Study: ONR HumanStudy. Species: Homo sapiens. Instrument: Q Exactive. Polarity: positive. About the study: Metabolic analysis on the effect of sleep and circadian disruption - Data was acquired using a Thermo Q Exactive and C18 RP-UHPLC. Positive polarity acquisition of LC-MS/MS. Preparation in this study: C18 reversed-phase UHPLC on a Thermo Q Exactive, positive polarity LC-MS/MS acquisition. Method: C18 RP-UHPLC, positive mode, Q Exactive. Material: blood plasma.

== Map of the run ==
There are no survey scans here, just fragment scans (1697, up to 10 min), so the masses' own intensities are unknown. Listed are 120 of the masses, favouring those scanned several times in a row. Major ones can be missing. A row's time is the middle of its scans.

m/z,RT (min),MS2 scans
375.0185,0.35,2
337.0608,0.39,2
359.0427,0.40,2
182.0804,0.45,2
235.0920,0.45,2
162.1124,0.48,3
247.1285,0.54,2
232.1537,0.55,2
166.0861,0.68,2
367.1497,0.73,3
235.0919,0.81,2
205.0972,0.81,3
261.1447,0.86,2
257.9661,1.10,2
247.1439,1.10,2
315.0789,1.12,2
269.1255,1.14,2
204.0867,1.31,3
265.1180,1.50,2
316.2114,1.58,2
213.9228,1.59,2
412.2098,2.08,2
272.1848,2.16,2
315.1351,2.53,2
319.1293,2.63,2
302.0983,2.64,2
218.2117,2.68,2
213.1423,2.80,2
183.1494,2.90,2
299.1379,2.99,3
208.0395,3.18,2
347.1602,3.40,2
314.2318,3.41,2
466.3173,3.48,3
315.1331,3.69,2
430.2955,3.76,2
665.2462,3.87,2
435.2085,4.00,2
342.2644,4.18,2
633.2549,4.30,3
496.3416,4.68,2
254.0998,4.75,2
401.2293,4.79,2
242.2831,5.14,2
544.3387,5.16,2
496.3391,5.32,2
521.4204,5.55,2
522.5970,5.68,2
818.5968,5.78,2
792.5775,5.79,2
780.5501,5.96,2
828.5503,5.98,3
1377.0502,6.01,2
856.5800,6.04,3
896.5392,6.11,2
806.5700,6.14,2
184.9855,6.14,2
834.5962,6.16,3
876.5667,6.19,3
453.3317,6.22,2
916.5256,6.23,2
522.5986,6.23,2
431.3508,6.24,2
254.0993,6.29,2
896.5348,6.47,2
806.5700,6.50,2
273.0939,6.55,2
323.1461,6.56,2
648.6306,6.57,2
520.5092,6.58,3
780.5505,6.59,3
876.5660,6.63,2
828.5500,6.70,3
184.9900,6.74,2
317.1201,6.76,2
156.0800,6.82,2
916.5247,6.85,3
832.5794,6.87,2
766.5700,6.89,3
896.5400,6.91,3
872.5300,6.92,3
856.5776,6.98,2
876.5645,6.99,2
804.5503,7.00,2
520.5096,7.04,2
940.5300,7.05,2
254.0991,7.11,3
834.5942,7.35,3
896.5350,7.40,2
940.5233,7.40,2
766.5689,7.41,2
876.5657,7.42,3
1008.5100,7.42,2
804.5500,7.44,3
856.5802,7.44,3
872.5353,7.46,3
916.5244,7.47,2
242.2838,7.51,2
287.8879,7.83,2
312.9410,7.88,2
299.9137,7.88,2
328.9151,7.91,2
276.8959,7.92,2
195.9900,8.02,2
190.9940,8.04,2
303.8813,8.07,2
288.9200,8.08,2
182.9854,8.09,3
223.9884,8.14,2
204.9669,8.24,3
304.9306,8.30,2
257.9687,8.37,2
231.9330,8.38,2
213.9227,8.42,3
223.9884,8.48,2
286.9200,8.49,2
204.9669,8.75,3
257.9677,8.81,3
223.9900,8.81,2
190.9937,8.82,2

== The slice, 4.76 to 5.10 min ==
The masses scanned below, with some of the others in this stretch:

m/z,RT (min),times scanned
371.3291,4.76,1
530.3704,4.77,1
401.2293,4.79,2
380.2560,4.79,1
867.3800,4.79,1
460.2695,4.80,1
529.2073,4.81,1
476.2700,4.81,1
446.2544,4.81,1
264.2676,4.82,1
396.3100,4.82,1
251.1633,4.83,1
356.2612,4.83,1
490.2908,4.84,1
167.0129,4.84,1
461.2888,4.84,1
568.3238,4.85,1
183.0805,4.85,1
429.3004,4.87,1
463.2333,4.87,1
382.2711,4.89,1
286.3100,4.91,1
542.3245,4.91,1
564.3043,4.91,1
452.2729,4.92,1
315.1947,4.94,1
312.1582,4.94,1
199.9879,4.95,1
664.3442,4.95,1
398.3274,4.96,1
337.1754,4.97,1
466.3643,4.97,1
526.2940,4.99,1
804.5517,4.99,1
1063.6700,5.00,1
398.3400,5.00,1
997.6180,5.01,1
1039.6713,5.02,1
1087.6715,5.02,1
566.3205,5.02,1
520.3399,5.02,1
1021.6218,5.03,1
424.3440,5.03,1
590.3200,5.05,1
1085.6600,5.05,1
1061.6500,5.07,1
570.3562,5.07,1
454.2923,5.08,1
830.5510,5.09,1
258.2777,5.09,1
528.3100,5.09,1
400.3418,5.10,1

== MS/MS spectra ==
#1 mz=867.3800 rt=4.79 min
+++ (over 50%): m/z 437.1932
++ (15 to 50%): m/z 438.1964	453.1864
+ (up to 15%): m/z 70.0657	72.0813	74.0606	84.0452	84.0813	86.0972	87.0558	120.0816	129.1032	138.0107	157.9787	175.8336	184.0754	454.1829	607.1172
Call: Small ions: 120.0816 C8H10N+, 86.0972 C5H12N+, 84.0813 C5H10N+. Formula: undetermined. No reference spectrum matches.

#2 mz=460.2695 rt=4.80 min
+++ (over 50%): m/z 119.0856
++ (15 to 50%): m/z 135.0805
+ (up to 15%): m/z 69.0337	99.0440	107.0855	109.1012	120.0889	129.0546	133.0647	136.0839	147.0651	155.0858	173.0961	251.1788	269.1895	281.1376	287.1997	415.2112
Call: Best ion formula, uncertain: C26H38NO6+. This scan alone may not settle the call. Confidence 0.78.
Fragment ions: m/z 107.0855 C8H11+; m/z 119.0856 C9H11+; m/z 135.0805 C9H11O+; m/z 251.1788 C19H23+; m/z 269.1895 C19H25O+; m/z 287.1997 C19H27O2+

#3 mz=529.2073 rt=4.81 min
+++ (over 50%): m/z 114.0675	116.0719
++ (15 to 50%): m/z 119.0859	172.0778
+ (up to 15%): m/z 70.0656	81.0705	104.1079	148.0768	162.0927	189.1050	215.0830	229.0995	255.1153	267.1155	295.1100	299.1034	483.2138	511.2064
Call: Small ions: 119.0859 C9H11+, 81.0705 C6H9+, 70.0656 C4H8N+. Formula: undetermined. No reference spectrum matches.

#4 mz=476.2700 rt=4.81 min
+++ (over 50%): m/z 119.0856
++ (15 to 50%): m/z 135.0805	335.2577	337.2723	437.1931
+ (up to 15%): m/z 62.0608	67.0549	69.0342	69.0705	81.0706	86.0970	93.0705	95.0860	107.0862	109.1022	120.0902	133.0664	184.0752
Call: Small ions: 119.0856 C9H11+, 107.0862 C8H11+, 95.0860 C7H11+, 81.0706 C6H9+, 69.0705 C5H9+, 67.0549 C5H7+. Formula: undetermined. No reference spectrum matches.

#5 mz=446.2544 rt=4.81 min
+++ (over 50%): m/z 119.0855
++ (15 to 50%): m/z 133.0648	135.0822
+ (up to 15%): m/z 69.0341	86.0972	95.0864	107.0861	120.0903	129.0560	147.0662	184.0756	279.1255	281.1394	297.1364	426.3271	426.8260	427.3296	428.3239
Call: C25H36NO6+; most likely C25H32O6 as [M+NH4]+. No structure assigned. Confidence 0.86.
Fragment ions: m/z 107.0861 C8H11+; m/z 119.0855 C9H11+; m/z 133.0648 C9H9O+; m/z 184.0756 C12H10NO+
Possible structures for C25H32O6 [M+NH4]+ (probability): Cc1ccc(C2OC(C(O)CO)C3OC(c4ccc(C)c(C)c4)OC(C)C3O2)cc1C, p=13%; Cc1ccc(C2OC3COC(c4ccc(C(C)C)cc4)OC3C(C(O)CO)O2)cc1C, p=9%; Cc1ccc(C2OCC3OC(c4ccc(C(C)C)cc4)OC(C(O)CO)C3O2)cc1C, p=5%; not listed, p=73%

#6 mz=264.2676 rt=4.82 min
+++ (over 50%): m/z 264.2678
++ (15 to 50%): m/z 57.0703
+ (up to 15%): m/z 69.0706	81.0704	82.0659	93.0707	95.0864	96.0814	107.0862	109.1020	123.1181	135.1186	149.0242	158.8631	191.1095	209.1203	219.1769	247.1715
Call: Composition C18H34N+; not identified further. This scan alone may not settle the call. Confidence 0.94.
Fragment ions: m/z 57.0703 C4H9+; m/z 69.0706 C5H9+; m/z 81.0704 C6H9+; m/z 82.0659 C5H8N+; m/z 93.0707 C7H9+; m/z 95.0864 C7H11+; m/z 96.0814 C6H10N+; m/z 107.0862 C8H11+; m/z 109.1020 C8H13+; m/z 264.2678 C18H34N+ precursor

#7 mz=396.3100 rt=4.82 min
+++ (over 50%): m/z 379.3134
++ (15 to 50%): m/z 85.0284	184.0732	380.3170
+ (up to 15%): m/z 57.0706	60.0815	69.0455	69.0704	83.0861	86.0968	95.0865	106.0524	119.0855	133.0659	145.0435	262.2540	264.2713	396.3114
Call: Best ion formula, uncertain: C23H42NO4+. Some main peaks are unassigned, so the spectrum may be mixed.

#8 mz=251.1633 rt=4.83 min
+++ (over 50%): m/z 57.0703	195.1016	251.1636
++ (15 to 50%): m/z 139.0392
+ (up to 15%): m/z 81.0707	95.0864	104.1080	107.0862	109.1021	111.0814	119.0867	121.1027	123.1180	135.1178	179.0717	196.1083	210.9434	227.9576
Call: [M+H]+ of C15H22O3; best candidate, uncertain: 3,5-Di-Tert-Butyl-4-Hydroxybenzoic Acid, CC(C)(C)c1cc(C(=O)O)cc(C(C)(C)C)c1O. Confidence 0.69. Likely class: Benzene and substituted derivatives.
Fragment ions: m/z 57.0703 C4H9+; m/z 81.0707 C6H9+; m/z 95.0864 C7H11+; m/z 109.1021 C8H13+; m/z 139.0392 C7H7O3+; m/z 195.1016 C11H15O3+ (C4H8 lost); m/z 196.1083 C11H16O3+•; m/z 251.1636 C15H23O3+ precursor
Possible structures for C15H22O3 [M+H]+ (probability): 3,5-Di-Tert-Butyl-4-Hydroxybenzoic Acid, CC(C)(C)c1cc(C(=O)O)cc(C(C)(C)C)c1O, p=69%; not listed, p=31%

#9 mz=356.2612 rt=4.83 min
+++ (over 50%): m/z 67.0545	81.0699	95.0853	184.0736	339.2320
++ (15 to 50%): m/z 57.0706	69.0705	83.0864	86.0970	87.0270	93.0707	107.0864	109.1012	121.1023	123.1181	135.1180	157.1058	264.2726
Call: Small ions: 121.1023 C9H13+, 109.1012 C8H13+, 107.0864 C8H11+, 95.0853 C7H11+, 93.0707 C7H9+, 86.0970 C5H12N+, 83.0864 C6H11+, 81.0699 C6H9+, 69.0705 C5H9+, 67.0545 C5H7+, 57.0706 C4H9+. Formula: undetermined. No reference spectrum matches.

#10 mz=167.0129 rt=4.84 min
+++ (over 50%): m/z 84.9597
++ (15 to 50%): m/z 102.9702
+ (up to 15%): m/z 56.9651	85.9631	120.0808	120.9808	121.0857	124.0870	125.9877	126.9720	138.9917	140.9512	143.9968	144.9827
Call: Likely inorganic or metal-containing ion. Confidence 0.80.

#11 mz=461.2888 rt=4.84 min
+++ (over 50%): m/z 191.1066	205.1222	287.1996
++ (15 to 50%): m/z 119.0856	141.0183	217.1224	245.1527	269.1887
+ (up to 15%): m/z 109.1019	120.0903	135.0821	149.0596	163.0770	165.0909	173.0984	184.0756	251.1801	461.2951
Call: Best ion formula, uncertain: C27H41O6+. This scan alone may not settle the call. Confidence 0.71.
Fragment ions: m/z 109.1019 C8H13+; m/z 119.0856 C9H11+; m/z 141.0183 C6H5O4+; m/z 149.0596 C9H9O2+; m/z 165.0909 C10H13O2+; m/z 191.1066 C12H15O2+; m/z 205.1222 C13H17O2+; m/z 217.1224 C14H17O2+; m/z 245.1527 C16H21O2+; m/z 251.1801 C19H23+; m/z 269.1887 C19H25O+; m/z 287.1996 C19H27O2+

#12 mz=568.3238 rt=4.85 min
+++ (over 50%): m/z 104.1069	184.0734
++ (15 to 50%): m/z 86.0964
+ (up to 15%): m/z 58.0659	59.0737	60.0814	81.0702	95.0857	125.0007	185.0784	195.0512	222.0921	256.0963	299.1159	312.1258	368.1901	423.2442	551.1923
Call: Tentatively the lipid PC 18:1;O2 (C26H50NO10P, [M+H]+). Confidence 0.66.
Fragment ions: m/z 58.0659 C3H8N+; m/z 86.0964 C5H12N+; m/z 104.1069 C5H14NO+; m/z 125.0007 C2H6O4P+; m/z 184.0734 C5H15NO4P+

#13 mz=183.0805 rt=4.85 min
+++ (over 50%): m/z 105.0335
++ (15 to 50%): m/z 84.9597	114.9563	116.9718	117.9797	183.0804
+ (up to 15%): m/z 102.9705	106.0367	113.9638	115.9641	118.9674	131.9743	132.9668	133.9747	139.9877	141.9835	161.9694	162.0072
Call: [M+H]+ of C13H10O, probably Benzophenone, O=C(c1ccccc1)c1ccccc1. Some main peaks are unassigned, so the spectrum may be mixed.

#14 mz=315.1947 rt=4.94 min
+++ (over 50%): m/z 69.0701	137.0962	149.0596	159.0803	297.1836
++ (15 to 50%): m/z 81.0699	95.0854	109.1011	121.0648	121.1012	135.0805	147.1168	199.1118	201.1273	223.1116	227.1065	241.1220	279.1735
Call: [M+H]+ of C20H26O3; best candidate, uncertain: 4-Oxoretinoic acid, CC(C=CC1=C(C)C(=O)CCC1(C)C)=CC=CC(C)=CC(=O)O. Confidence 0.55. Likely class: Prenol lipids.
Fragment ions: m/z 69.0701 C5H9+; m/z 81.0699 C6H9+; m/z 95.0854 C7H11+; m/z 109.1011 C8H13+; m/z 121.0648 C8H9O+; m/z 121.1012 C9H13+; m/z 135.0805 C9H11O+; m/z 137.0962 C9H13O+; m/z 147.1168 C11H15+; m/z 149.0596 C9H9O2+; m/z 159.0803 C11H11O+; m/z 199.1118 C14H15O+; m/z 201.1273 C14H17O+; m/z 227.1065 C15H15O2+ (C5H12O lost); m/z 241.1220 C16H17O2+ (C4H10O lost); m/z 279.1735 C20H23O+ (2 H2O lost); m/z 297.1836 C20H25O2+ (H2O lost)
Possible structures for C20H26O3 [M+H]+ (probability): 4-Oxoretinoic acid, CC(C=CC1=C(C)C(=O)CCC1(C)C)=CC=CC(C)=CC(=O)O, p=55%; DACP analog of retinoic acid, CC(=O)C1=C(C=CC(C)=CC=CC(C)=CC(=O)O)C(C)(C)CC1, p=3%; not listed, p=42%

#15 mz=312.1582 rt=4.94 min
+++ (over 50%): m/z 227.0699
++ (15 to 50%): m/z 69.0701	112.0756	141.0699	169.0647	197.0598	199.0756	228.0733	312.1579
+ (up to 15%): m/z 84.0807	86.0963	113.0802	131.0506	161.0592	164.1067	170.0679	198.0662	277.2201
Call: [M+H]+ of C19H21NO3, probably Piperettine, O=C(C=CC=CC=Cc1ccc2c(c1)OCO2)N1CCCCC1. Confidence 0.72.
Fragment ions: m/z 69.0701 C5H9+; m/z 84.0807 C5H10N+ tetrahydropyridinium (piperidine type); m/z 86.0963 C5H12N+; m/z 112.0756 C6H10NO+; m/z 141.0699 C11H9+; m/z 161.0592 C10H9O2+; m/z 164.1067 C10H14NO+; m/z 169.0647 C12H9O+; m/z 197.0598 C13H9O2+; m/z 199.0756 C13H11O2+; m/z 227.0699 C14H11O3+ (C5H11N lost); m/z 312.1579 C19H22NO3+ precursor
Possible structures for C19H21NO3 [M+H]+ (probability): Piperettine, O=C(C=CC=CC=Cc1ccc2c(c1)OCO2)N1CCCCC1, p=72%; not listed, p=28%

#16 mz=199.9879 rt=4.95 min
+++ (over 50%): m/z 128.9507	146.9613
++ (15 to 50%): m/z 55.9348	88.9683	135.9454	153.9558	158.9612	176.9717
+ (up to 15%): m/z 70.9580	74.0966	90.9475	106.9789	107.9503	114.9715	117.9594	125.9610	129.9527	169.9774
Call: Likely inorganic or metal-containing ion. Confidence 0.80.

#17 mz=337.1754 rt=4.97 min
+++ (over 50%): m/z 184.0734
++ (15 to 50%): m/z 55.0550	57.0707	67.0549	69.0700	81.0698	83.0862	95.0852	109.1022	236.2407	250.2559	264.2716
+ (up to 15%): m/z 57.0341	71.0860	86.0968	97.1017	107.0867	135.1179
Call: Comes out with scan 14, and together they fit one molecule, C20H26O3, as [M+H]+ there and [M+Na]+ here. Going by this scan only: Small ions: 135.1179 C10H15+, 109.1022 C8H13+, 97.1017 C7H13+, 95.0852 C7H11+, 86.0968 C5H12N+, 83.0862 C6H11+, 81.0698 C6H9+, 71.0860 C5H11+, 69.0700 C5H9+, 67.0549 C5H7+, 57.0707 C4H9+, 57.0341 C3H5O+, 55.0550 C4H7+. Candidate ion formulas, none certain: C17H25N2O5+, score 0.29. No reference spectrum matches.

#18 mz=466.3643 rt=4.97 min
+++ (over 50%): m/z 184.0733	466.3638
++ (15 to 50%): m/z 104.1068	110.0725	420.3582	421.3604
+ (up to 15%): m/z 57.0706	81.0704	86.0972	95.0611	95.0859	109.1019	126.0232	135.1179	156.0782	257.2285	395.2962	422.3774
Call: Mass differences fit CH2O2 to 420.3582. Small ions: 135.1179 C10H15+, 109.1019 C8H13+, 104.1068 C5H14NO+, 95.0859 C7H11+, 95.0611 C5H7N2+, 86.0972 C5H12N+, 81.0704 C6H9+, 57.0706 C4H9+. Candidate ion formulas, none certain: C24H53NO5P+, score 0.12. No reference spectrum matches.

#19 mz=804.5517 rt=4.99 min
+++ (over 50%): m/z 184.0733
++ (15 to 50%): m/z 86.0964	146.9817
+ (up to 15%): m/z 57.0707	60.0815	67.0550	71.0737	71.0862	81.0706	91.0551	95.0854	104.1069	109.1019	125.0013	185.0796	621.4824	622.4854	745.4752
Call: Best ion formula, uncertain: C44H80NNaO8P+. Confidence 0.88.
Fragment ions: m/z 86.0964 C5H12N+; m/z 104.1069 C5H14NO+; m/z 146.9817 C2H5NaO4P+

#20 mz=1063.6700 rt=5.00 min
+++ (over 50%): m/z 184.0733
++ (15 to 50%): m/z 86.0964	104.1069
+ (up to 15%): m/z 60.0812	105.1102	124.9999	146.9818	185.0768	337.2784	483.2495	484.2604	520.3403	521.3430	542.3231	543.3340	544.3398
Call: Small ions: 104.1069 C5H14NO+, 86.0964 C5H12N+. Formula: undetermined. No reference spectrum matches.

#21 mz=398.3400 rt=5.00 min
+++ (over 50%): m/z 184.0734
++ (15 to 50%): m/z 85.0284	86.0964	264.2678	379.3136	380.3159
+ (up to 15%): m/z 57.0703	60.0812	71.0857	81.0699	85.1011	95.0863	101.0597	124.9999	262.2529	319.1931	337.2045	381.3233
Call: Small ions: 95.0863 C7H11+, 86.0964 C5H12N+, 85.1011 C6H13+, 85.0284 C4H5O2+, 81.0699 C6H9+, 71.0857 C5H11+, 60.0812 C3H10N+, 57.0703 C4H9+. Formula: undetermined. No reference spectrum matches.

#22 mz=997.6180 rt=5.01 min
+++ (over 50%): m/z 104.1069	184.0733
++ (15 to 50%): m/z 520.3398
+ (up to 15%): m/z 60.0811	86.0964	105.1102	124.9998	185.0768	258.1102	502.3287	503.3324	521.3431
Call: Small ions: 104.1069 C5H14NO+, 86.0964 C5H12N+. Formula: undetermined. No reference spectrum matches.

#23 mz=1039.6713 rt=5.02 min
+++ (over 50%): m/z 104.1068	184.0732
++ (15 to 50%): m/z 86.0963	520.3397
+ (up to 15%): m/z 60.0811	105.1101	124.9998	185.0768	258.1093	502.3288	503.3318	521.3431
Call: Best ion formula, uncertain: C52H101N2O14P2+. Confidence 0.84.
Fragment ions: m/z 60.0811 C3H10N+; m/z 86.0963 C5H12N+; m/z 104.1068 C5H14NO+; m/z 124.9998 C2H6O4P+; m/z 184.0732 C5H15NO4P+

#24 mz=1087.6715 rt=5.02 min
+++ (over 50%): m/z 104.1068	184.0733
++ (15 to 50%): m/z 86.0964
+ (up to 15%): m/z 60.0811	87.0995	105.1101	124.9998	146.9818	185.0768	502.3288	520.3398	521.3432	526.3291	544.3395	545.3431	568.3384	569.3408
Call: Best ion formula, uncertain: C56H101N2O14P2+. Confidence 0.59.
Fragment ions: m/z 60.0811 C3H10N+; m/z 86.0964 C5H12N+; m/z 104.1068 C5H14NO+; m/z 124.9998 C2H6O4P+; m/z 184.0733 C5H15NO4P+

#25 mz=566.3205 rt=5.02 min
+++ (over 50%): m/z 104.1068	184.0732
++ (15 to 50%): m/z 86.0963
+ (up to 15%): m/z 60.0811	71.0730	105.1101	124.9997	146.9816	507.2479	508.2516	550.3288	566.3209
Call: C28H50NNaO7P+; most likely C28H50NO7P as [M+Na]+. No structure assigned. Confidence 0.97.
Fragment ions: m/z 60.0811 C3H10N+; m/z 86.0963 C5H12N+; m/z 104.1068 C5H14NO+; m/z 146.9816 C2H5NaO4P+; m/z 507.2479 C25H41NaO7P+ (C3H9N lost); m/z 566.3209 C28H50NNaO7P+ precursor

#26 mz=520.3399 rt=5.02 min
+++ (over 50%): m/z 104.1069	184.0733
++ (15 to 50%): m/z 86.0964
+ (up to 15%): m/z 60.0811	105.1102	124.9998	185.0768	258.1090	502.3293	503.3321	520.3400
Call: Fragments are those of a lysophosphatidylcholine. Mass fits LPC 18:2, C26H50NO7P, as [M+H]+.
Fragment ions: m/z 60.0811 C3H10N+; m/z 86.0964 C5H12N+; m/z 104.1069 C5H14NO+; m/z 124.9998 C2H6O4P+; m/z 184.0733 C5H15NO4P+; m/z 502.3293 C26H49NO6P+ (H2O lost); m/z 520.3400 C26H51NO7P+ precursor

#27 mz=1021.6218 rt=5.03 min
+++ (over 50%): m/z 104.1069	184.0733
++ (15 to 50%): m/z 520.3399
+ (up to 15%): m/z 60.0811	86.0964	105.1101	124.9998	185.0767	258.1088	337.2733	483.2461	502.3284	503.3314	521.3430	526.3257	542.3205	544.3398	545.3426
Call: Small ions: 104.1069 C5H14NO+, 86.0964 C5H12N+. Formula: undetermined. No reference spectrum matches.

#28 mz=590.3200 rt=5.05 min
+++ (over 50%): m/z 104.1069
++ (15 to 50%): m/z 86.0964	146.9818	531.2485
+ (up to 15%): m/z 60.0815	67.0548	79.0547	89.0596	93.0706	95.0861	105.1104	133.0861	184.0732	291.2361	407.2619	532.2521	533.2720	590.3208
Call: Tentatively the lipid LPC 22:6 (C30H50NO7P, [M+Na]+). Confidence 0.69.
Fragment ions: m/z 86.0964 C5H12N+; m/z 104.1069 C5H14NO+; m/z 146.9818 C2H5NaO4P+; m/z 531.2485 C27H41NaO7P+ (C3H9N lost); m/z 590.3208 C30H50NNaO7P+ precursor

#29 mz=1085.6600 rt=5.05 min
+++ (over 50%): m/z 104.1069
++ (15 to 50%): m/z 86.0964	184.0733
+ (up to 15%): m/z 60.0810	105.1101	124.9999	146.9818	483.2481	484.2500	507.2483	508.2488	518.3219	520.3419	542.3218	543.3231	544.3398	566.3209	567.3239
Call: Best ion formula, uncertain: C54H100N2NaO14P2+. Confidence 0.64.
Fragment ions: m/z 86.0964 C5H12N+; m/z 104.1069 C5H14NO+; m/z 146.9818 C2H5NaO4P+

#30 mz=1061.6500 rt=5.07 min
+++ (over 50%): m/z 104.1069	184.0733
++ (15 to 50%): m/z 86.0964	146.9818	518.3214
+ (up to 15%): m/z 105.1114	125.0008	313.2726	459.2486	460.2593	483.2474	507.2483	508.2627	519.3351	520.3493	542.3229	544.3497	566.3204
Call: Comes out with scan 26, and the two masses fit one molecule, C26H50NO7P, as [M+H]+ there and [2M+Na]+ here. The ion is then C52H100N2NaO14P2+.
Fragment ions: m/z 86.0964 C5H12N+; m/z 104.1069 C5H14NO+; m/z 146.9818 C2H5NaO4P+

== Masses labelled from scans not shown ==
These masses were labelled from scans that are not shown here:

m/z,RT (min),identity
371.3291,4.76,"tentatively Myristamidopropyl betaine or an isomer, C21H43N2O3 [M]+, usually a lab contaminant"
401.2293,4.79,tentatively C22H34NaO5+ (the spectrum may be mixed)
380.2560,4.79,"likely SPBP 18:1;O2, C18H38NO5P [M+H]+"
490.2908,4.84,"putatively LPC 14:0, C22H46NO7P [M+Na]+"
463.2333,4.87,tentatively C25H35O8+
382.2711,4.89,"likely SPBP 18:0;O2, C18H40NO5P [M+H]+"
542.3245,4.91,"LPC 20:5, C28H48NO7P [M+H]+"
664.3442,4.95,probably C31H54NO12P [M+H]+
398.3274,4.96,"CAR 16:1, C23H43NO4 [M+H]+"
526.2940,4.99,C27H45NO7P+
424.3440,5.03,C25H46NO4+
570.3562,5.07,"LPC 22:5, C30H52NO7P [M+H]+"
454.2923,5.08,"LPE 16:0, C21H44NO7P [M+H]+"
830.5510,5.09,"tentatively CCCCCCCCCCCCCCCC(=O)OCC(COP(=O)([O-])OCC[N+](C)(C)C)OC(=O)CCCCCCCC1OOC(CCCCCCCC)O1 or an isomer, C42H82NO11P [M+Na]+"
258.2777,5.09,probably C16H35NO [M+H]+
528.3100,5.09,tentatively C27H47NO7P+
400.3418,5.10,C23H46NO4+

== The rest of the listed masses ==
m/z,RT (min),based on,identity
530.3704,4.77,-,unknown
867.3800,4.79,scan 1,unknown
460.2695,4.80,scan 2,tentatively C26H38NO6+
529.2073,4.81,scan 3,unknown
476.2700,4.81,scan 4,unknown
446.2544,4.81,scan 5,probably C25H32O6 [M+NH4]+
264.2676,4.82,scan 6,probably C18H34N+
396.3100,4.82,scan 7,tentatively C23H42NO4+ (the spectrum may be mixed)
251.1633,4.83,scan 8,"tentatively 3,5-Di-Tert-Butyl-4-Hydroxybenzoic Acid, C15H22O3 [M+H]+, usually a lab contaminant"
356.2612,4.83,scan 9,unknown
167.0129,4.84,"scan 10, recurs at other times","probably an inorganic or metal-containing ion (perhaps background, or a peak's tail)"
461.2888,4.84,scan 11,tentatively C27H41O6+
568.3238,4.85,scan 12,"tentatively PC 18:1;O2, C26H50NO10P [M+H]+"
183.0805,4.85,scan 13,"likely Benzophenone, C13H10O [M+H]+ (the spectrum may be mixed), usually a lab contaminant"
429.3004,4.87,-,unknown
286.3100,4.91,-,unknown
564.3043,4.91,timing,probably [M+Na]+ of the molecule that gives 542.3245 (LPC 20:5)
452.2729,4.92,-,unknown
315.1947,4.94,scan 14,"tentatively 4-Oxoretinoic acid, C20H26O3 [M+H]+"
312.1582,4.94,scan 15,"likely Piperettine, C19H21NO3 [M+H]+"
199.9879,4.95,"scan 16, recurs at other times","probably an inorganic or metal-containing ion (perhaps background, or a peak's tail)"
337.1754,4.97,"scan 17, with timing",probably [M+Na]+ of the molecule that gives 315.1947 (tentatively 4-Oxoretinoic acid)
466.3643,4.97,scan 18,unknown
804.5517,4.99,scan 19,tentatively C44H80NNaO8P+
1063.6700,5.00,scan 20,unknown
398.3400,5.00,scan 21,unknown
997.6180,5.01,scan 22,unknown
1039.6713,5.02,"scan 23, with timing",probably [2M+H]+ of the molecule that gives 520.3399 (LPC 18:2)
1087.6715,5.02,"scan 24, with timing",probably [2M+H]+ of the molecule that gives 566.3205 (C28H50NO7P)
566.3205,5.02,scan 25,probably C28H50NO7P [M+Na]+
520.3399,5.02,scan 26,"LPC 18:2, C26H50NO7P [M+H]+"
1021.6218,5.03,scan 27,unknown
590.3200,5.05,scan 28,"tentatively LPC 22:6, C30H50NO7P [M+Na]+"
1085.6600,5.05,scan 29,tentatively C54H100N2NaO14P2+
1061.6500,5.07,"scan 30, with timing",probably [2M+Na]+ of the molecule that gives 520.3399 (LPC 18:2)

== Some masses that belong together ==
- At 4.91 min, 2 masses probably come from one molecule, LPC 20:5 (C28H48NO7P): 542.3245 [M+H]+ and 564.3043 [M+Na]+.
- At 4.94 min, 2 masses probably come from one molecule, tentatively 4-Oxoretinoic acid (C20H26O3): 315.1947 [M+H]+ and 337.1754 [M+Na]+.
- At 5.02 min, 2 masses probably come from one molecule, C28H50NO7P: 566.3205 [M+Na]+ and 1087.6715 [2M+H]+.
- At 5.02 min, 3 masses probably come from one molecule, LPC 18:2 (C26H50NO7P): 520.3399 [M+H]+, 1039.6713 [2M+H]+ and 1061.6500 [2M+Na]+.